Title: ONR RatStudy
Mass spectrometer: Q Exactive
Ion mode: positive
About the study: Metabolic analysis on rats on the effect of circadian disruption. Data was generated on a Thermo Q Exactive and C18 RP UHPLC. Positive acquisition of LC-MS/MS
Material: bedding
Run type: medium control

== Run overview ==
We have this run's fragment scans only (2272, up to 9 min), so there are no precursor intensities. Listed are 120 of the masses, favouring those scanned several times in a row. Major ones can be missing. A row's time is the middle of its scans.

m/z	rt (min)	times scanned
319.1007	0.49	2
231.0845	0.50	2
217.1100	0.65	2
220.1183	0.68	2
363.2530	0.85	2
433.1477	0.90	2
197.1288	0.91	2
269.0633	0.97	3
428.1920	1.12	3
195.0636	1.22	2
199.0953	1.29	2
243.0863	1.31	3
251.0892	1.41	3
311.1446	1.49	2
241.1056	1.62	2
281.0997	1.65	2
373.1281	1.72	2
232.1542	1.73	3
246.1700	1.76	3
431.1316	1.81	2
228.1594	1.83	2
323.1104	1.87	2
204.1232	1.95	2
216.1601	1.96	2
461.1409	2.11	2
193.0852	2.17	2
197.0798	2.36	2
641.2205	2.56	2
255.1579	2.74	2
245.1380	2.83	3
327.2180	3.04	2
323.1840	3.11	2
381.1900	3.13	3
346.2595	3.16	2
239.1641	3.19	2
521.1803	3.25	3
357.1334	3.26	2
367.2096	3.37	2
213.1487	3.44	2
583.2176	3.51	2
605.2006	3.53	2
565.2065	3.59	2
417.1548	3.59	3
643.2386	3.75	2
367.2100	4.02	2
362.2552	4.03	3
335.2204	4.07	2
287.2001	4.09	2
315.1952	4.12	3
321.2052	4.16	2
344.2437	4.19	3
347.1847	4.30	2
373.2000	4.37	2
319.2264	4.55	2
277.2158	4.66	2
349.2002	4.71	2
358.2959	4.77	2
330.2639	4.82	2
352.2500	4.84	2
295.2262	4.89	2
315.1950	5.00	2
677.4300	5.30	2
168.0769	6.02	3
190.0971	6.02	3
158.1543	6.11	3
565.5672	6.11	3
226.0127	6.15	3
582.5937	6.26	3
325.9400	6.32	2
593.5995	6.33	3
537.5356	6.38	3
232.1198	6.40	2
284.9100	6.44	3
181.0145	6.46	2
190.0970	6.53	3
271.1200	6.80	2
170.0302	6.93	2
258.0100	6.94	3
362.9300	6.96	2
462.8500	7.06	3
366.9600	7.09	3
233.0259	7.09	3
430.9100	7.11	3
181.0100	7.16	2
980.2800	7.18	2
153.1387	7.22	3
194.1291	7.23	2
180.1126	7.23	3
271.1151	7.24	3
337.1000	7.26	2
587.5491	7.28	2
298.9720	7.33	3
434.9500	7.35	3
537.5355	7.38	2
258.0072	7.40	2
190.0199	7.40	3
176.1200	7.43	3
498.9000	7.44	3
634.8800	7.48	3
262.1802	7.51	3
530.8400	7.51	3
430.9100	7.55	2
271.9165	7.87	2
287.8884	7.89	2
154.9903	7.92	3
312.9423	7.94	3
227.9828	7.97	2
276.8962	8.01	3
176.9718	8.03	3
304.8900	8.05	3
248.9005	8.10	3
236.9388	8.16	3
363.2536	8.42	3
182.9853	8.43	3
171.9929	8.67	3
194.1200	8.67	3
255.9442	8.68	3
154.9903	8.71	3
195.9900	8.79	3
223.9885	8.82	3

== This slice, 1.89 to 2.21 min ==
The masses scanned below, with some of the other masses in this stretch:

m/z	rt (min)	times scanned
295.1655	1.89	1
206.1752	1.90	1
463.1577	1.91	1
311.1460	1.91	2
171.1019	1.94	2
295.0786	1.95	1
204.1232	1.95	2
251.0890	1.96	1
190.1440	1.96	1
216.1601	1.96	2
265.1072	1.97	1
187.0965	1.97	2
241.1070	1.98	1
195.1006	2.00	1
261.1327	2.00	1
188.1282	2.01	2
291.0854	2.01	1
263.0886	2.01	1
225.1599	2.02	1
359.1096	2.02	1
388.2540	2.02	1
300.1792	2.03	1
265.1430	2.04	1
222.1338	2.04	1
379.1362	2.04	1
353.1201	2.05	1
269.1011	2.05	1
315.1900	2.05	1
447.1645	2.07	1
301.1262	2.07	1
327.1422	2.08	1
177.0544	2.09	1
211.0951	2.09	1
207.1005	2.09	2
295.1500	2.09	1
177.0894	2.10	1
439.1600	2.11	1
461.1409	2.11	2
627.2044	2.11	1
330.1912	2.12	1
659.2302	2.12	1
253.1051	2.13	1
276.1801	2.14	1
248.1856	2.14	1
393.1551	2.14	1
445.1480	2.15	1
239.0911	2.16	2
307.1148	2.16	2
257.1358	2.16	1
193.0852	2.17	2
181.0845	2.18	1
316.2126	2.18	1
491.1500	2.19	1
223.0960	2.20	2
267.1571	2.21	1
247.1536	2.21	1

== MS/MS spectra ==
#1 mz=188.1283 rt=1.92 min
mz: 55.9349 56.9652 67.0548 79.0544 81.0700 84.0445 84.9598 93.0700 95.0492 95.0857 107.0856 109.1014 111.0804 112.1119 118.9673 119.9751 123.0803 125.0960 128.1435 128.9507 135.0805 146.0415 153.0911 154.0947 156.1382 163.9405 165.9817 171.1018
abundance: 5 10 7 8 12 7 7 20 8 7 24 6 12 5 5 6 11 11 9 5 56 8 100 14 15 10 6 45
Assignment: C9H18NO3+; most likely C9H14O3 as [M+NH4]+. No structure assigned.
Fragment ions: 67.0548 C5H7+; 79.0544 C6H7+; 81.0700 C6H9+; 93.0700 C7H9+; 95.0492 C6H7O+; 95.0857 C7H11+; 107.0856 C8H11+; 109.1014 C8H13+; 111.0804 C7H11O+; 123.0803 C8H11O+; 125.0960 C8H13O+; 135.0805 C9H11O+; 153.0911 C9H13O2+; 171.1018 C9H15O3+

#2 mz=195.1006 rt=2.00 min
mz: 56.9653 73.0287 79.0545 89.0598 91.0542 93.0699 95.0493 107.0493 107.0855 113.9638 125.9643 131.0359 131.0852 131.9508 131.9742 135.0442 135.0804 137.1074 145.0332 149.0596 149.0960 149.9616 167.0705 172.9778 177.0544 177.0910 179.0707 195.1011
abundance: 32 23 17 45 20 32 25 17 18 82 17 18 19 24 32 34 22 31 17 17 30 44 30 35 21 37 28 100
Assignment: Best ion formula, uncertain: C11H15O3+.
Fragment ions: 73.0287 C3H5O2+; 79.0545 C6H7+; 91.0542 C7H7+; 93.0699 C7H9+; 95.0493 C6H7O+; 107.0493 C7H7O+; 107.0855 C8H11+; 131.0852 C10H11+; 135.0442 C8H7O2+; 135.0804 C9H11O+; 149.0596 C9H9O2+; 149.0960 C10H13O+; 167.0705 C9H11O3+; 177.0910 C11H13O2+; 179.0707 C10H11O3+; 195.1011 precursor

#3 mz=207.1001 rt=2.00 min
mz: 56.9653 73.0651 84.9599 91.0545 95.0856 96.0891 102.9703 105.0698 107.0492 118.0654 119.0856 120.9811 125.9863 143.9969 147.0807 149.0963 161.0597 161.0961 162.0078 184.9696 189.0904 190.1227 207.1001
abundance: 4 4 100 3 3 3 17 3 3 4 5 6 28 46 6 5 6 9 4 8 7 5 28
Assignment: Probably not a sample metabolite as such: calcium adduct ion, CaC6H19N2O3+.

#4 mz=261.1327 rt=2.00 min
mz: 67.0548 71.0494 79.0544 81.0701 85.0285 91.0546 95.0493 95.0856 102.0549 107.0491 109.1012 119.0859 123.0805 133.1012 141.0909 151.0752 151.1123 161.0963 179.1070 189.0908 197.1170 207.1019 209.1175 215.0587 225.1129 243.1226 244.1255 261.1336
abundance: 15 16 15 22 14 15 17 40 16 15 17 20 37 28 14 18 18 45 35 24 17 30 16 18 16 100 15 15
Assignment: Best ion formula, uncertain: C12H21O6+.
Fragment ions: 67.0548 C5H7+; 71.0494 C4H7O+; 79.0544 C6H7+; 81.0701 C6H9+; 85.0285 C4H5O2+; 91.0546 C7H7+; 95.0493 C6H7O+; 95.0856 C7H11+; 107.0491 C7H7O+; 109.1012 C8H13+; 119.0859 C9H11+; 123.0805 C8H11O+; 133.1012 C10H13+; 141.0909 C8H13O2+; 151.0752 C9H11O2+; 151.1123 C10H15O+; 161.0963 C11H13O+; 179.1070 C11H15O2+; 189.0908 C12H13O2+; 197.1170 C11H17O3+; 207.1019 C12H15O3+; 225.1129 C12H17O4+; 243.1226 C12H19O5+; 261.1336 precursor

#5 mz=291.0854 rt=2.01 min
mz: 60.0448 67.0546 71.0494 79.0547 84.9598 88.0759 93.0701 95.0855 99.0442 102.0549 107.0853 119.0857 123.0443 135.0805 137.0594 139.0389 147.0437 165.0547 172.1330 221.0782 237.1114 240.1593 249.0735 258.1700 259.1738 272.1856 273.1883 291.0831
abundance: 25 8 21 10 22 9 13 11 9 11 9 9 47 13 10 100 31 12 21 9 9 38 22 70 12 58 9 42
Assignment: Best ion formula, uncertain: C15H15O6+.

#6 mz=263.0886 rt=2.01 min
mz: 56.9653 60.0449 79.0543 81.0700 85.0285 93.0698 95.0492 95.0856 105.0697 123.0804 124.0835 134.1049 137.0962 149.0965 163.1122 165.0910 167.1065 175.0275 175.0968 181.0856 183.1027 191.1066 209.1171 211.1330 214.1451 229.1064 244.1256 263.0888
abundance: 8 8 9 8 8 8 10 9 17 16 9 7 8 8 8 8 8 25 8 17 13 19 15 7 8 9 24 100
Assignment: Best ion formula, uncertain: C12H16NaO5+.
Fragment ions: 79.0543 C6H7+; 81.0700 C6H9+; 85.0285 C4H5O2+; 93.0698 C7H9+; 95.0492 C6H7O+; 95.0856 C7H11+; 105.0697 C8H9+; 123.0804 C8H11O+; 137.0962 C9H13O+; 149.0965 C10H13O+; 165.0910 C10H13O2+; 167.1065 C10H15O2+; 175.0968 C8H15O4+; 181.0856 C10H13O3+; 183.1027 C10H15O3+; 263.0888 precursor

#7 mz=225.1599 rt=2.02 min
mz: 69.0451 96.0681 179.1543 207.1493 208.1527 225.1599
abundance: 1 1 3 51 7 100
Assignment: C12H21N2O2+; most likely C12H20N2O2 as [M+H]+. No structure assigned.
Fragment ions: 179.1543 C11H19N2+; 207.1493 C12H19N2O+; 225.1599 precursor
Candidates for C12H20N2O2 [M+H]+, with the chance of each: 0.16 8-(1-methylimidazol-2-yl)octanoic acid, Cn1ccnc1CCCCCCCC(=O)O; 0.84 something else

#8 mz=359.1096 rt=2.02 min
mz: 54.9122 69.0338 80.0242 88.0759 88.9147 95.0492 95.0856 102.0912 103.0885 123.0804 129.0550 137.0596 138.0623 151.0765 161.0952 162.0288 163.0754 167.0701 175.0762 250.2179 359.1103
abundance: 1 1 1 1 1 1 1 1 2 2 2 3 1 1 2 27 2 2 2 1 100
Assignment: C17H20NaO7+; most likely C17H20O7 as [M+Na]+. No structure assigned. A better scan would help confirm this.
Fragment ions: 69.0338 C4H5O+; 95.0492 C6H7O+; 95.0856 C7H11+; 123.0804 C8H11O+; 129.0550 C6H9O3+; 137.0596 C8H9O2+; 151.0765 C9H11O2+; 161.0952 C11H13O+; 162.0288 C7H7NaO3+•; 163.0754 C10H11O2+; 167.0701 C9H11O3+; 175.0762 C11H11O2+; 359.1103 precursor

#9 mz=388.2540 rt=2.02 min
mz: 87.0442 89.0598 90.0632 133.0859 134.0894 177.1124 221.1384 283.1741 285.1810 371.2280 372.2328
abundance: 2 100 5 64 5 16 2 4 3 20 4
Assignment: Likely Octaethylene glycol, OCCOCCOCCOCCOCCOCCOCCOCCO (C16H34O9, [M+NH4]+).
Fragment ions: 89.0598 C4H9O2+ (piece *CCOCCO); 133.0859 C6H13O3+ (piece *CCOCCOCCO); 177.1124 C8H17O4+ (piece *CCOCCOCCOCCO); 371.2280 C16H35O9+
Candidates for C16H34O9 [M+NH4]+, with the chance of each: 0.90 Octaethylene glycol, OCCOCCOCCOCCOCCOCCOCCOCCO; 0.10 something else

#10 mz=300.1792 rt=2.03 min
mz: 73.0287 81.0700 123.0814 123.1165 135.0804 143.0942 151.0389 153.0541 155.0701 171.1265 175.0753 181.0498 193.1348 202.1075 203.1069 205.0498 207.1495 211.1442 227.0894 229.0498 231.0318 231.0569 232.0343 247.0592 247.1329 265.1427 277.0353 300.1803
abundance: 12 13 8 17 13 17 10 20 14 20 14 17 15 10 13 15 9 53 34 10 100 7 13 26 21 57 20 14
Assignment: Neutral losses: H2O + NH3 to 265.1427. Fragments with one fitting formula: 123.1165 C9H15+, 81.0700 C6H9+, 73.0287 C3H5O2+.

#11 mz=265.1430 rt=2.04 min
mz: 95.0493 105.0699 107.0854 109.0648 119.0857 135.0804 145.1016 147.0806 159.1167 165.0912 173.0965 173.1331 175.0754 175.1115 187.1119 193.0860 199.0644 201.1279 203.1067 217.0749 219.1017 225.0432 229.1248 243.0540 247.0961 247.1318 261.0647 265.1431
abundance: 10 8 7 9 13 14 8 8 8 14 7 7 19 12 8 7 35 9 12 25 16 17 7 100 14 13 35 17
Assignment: Best ion formula, uncertain: C15H21O4+. The call may need more than this one scan. Some main peaks are unassigned, so the spectrum may be mixed.

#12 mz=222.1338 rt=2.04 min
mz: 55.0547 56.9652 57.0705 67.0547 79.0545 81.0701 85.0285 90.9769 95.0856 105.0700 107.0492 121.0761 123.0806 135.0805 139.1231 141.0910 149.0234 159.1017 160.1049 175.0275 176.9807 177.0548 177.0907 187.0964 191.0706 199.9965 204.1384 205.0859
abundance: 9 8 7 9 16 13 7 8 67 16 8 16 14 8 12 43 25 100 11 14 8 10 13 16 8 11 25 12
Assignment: Composition C9H20NO5+; not identified further. Another ion of the same compound would help confirm this.
Fragment ions: 55.0547 C4H7+; 57.0705 C4H9+; 67.0547 C5H7+; 79.0545 C6H7+; 81.0701 C6H9+; 85.0285 C4H5O2+; 95.0856 C7H11+; 105.0700 C8H9+; 107.0492 C7H7O+; 123.0806 C8H11O+; 141.0910 C8H13O2+; 159.1017 C8H15O3+; 187.0964 C9H15O4+

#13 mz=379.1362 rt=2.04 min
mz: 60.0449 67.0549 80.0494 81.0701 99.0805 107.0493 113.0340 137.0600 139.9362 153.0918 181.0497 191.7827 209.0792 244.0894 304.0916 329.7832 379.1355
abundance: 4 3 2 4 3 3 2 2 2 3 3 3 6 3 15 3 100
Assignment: Fragments with one fitting formula: 113.0340 C4H5N2O2+, 81.0701 C6H9+, 80.0494 C5H6N+, 67.0549 C5H7+, 60.0449 C2H6NO+. Candidate ion formulas, none certain: C15H19N6O6+, score 0.10.

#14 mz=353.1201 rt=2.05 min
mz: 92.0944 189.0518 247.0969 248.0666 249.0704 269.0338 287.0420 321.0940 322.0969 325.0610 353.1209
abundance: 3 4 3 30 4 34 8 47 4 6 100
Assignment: Best ion formula, uncertain: C15H22NaO8+. A better scan would help confirm this.
Fragment ions: 189.0518 C9H10NaO3+; 247.0969 C14H15O4+; 321.0940 C14H18NaO7+; 353.1209 precursor

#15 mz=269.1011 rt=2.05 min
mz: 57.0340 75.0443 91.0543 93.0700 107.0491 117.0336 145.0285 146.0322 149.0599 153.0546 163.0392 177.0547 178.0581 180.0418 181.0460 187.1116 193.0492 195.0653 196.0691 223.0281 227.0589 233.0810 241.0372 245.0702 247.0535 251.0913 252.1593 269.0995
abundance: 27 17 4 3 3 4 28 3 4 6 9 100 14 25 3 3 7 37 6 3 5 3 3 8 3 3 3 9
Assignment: C13H17O6+; most likely C13H16O6 as [M+H]+. No structure assigned. Likely class: Cinnamic acids and derivatives.
Fragment ions: 57.0340 C3H5O+; 75.0443 C3H7O2+; 91.0543 C7H7+; 145.0285 C9H5O2+; 153.0546 C8H9O3+; 163.0392 C9H7O3+; 177.0547 C10H9O3+; 180.0418 C9H8O4+•; 193.0492 C10H9O4+; 195.0653 C10H11O4+; 269.0995 precursor
Candidates for C13H16O6 [M+H]+, with the chance of each: 0.14 COc1cc(C=CC(=O)O)ccc1OCC(O)CO; 0.86 something else

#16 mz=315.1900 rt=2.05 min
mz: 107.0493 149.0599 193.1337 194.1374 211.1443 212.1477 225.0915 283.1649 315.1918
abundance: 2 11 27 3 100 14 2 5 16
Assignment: Candidate ion formulas, none certain: C15H27N2O5+, score 0.13.

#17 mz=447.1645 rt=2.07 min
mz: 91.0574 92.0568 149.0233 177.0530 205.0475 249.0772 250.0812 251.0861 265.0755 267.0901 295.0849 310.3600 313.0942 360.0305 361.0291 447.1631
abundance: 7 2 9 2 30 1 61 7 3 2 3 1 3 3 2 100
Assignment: C21H28NaO9+; most likely C21H28O9 as [M+Na]+. No structure assigned.
Fragment ions: 149.0233 C8H5O3+; 205.0475 C9H10NaO4+; 250.0812 C11H15NaO5+•; 447.1631 precursor
Candidates for C21H28O9 [M+Na]+, with the chance of each: 0.46 COc1cc(C(O)C(CO)Oc2c(OC)cc(CC(O)CO)cc2OC)ccc1O; 0.08 COc1cc(C(O)C(CO)Oc2c(OC)cc(C(C)O)cc2OC)cc(OC)c1O; 0.46 something else

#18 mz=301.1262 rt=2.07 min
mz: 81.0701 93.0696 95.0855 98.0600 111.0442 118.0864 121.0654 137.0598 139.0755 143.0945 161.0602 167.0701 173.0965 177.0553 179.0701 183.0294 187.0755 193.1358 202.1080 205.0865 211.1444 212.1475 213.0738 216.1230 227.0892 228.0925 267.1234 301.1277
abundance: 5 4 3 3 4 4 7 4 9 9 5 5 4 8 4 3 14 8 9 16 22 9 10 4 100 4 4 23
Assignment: Fragments with one fitting formula: 121.0654 C8H9O+, 81.0701 C6H9+.

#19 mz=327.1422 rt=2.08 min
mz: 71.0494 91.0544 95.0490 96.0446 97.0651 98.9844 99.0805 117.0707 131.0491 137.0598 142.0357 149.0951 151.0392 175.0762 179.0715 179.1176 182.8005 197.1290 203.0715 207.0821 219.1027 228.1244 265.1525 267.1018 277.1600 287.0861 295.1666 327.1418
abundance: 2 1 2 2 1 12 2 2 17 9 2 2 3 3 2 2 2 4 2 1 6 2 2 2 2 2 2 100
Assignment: Fragments with one fitting formula: 117.0707 C9H9+, 91.0544 C7H7+.

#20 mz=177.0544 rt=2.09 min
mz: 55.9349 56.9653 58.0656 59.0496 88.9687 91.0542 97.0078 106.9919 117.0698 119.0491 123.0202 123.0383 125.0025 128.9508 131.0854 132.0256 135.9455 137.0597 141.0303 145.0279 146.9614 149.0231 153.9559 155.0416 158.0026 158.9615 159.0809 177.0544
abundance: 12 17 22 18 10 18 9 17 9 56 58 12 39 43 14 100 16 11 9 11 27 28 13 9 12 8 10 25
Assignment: Best ion formula, uncertain: C10H9O3+. Some main peaks are unassigned, so the spectrum may be mixed.

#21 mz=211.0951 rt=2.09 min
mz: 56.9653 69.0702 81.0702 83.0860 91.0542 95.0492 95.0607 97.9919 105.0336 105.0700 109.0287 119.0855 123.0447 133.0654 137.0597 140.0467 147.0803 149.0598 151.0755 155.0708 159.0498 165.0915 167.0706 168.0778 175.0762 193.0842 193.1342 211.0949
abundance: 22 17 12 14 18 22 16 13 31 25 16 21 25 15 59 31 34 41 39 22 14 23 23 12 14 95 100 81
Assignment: Neutral losses: H2O to 193.0842, CH2O2 + H2O to 147.0803. Fragments with one fitting formula: 155.0708 C8H11O3+, 123.0447 C7H7O2+, 119.0855 C9H11+, 105.0700 C8H9+, 95.0607 C5H7N2+, 91.0542 C7H7+, 83.0860 C6H11+, 81.0702 C6H9+, 69.0702 C5H9+. Often a marker: 91.0542 (benzyl or tropylium); isomers are possible.

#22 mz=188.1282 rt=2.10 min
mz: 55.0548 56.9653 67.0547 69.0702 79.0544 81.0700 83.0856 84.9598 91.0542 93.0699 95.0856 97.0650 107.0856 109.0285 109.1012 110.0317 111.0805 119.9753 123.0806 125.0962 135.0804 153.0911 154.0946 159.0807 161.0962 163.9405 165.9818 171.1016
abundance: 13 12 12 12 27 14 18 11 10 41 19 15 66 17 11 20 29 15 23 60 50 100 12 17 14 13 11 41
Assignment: C9H18NO3+; most likely C9H14O3 as [M+NH4]+. No structure assigned.
Fragment ions: 55.0548 C4H7+; 67.0547 C5H7+; 69.0702 C5H9+; 79.0544 C6H7+; 81.0700 C6H9+; 83.0856 C6H11+; 91.0542 C7H7+; 93.0699 C7H9+; 95.0856 C7H11+; 97.0650 C6H9O+; 107.0856 C8H11+; 109.1012 C8H13+; 111.0805 C7H11O+; 123.0806 C8H11O+; 125.0962 C8H13O+; 135.0804 C9H11O+; 153.0911 C9H13O2+; 171.1016 C9H15O3+

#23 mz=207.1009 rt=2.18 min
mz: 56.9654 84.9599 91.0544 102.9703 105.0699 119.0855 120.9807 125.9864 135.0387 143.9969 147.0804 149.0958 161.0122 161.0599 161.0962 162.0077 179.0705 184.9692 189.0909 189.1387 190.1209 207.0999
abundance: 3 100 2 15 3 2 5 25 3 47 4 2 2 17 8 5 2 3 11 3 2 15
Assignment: Probably not a sample metabolite as such: calcium adduct ion, CaC6H19N2O3+. A better scan would help confirm this.

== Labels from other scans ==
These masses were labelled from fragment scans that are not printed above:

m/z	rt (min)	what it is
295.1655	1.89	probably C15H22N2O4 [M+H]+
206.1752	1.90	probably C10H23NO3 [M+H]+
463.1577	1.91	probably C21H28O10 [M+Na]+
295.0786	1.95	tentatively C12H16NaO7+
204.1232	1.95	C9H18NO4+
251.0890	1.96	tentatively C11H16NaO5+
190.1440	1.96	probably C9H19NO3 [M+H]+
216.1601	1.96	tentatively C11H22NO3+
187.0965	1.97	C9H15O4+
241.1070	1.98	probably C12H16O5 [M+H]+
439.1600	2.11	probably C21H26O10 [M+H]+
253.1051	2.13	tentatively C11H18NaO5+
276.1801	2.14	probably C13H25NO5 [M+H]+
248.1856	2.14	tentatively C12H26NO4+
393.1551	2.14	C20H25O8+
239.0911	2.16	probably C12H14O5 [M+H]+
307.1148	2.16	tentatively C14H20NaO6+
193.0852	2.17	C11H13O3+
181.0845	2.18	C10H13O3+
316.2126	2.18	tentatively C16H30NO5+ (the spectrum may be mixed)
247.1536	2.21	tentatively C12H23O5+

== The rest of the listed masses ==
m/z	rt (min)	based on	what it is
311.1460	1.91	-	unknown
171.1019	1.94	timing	probably [M+H]+ of the molecule that gives 188.1282 (C9H14O3)
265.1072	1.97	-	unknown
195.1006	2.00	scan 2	tentatively C11H15O3+
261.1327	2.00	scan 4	tentatively C12H21O6+
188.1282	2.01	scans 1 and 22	probably C9H14O3 [M+NH4]+
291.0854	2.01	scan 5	tentatively C15H15O6+
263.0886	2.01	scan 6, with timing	probably [M+Na]+ of the molecule that gives 241.1070 (C12H16O5)
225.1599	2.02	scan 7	probably C12H20N2O2 [M+H]+
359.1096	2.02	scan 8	probably C17H20O7 [M+Na]+
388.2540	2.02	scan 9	likely Octaethylene glycol, C16H34O9 [M+NH4]+, usually a lab contaminant
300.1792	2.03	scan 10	unknown
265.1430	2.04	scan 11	tentatively C15H21O4+ (the spectrum may be mixed)
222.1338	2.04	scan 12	probably C9H20NO5+
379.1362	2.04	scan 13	unknown
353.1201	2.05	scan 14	tentatively C15H22NaO8+
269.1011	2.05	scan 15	probably C13H16O6 [M+H]+
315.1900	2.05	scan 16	unknown
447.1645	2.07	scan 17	probably C21H28O9 [M+Na]+
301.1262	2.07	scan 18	unknown
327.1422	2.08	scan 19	unknown
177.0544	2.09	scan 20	tentatively C10H9O3+ (the spectrum may be mixed)
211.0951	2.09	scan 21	unknown
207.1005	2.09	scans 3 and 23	probably a calcium adduct ion
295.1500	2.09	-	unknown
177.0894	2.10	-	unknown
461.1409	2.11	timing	probably [M+Na]+ of the molecule that gives 439.1600 (C21H26O10)
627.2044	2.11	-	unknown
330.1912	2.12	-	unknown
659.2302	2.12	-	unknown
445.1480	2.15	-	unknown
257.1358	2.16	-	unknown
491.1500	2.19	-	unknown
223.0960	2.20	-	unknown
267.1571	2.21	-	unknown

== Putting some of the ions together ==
- At 1.98 min, 2 masses probably come from one molecule, C12H16O5: 241.1070 [M+H]+ and 263.0886 [M+Na]+.
- At 2.01 min, 2 masses probably come from one molecule, C9H14O3: 188.1282 [M+NH4]+ and 171.1019 [M+H]+.
- At 2.11 min, 2 masses probably come from one molecule, C21H26O10: 439.1600 [M+H]+ and 461.1409 [M+Na]+.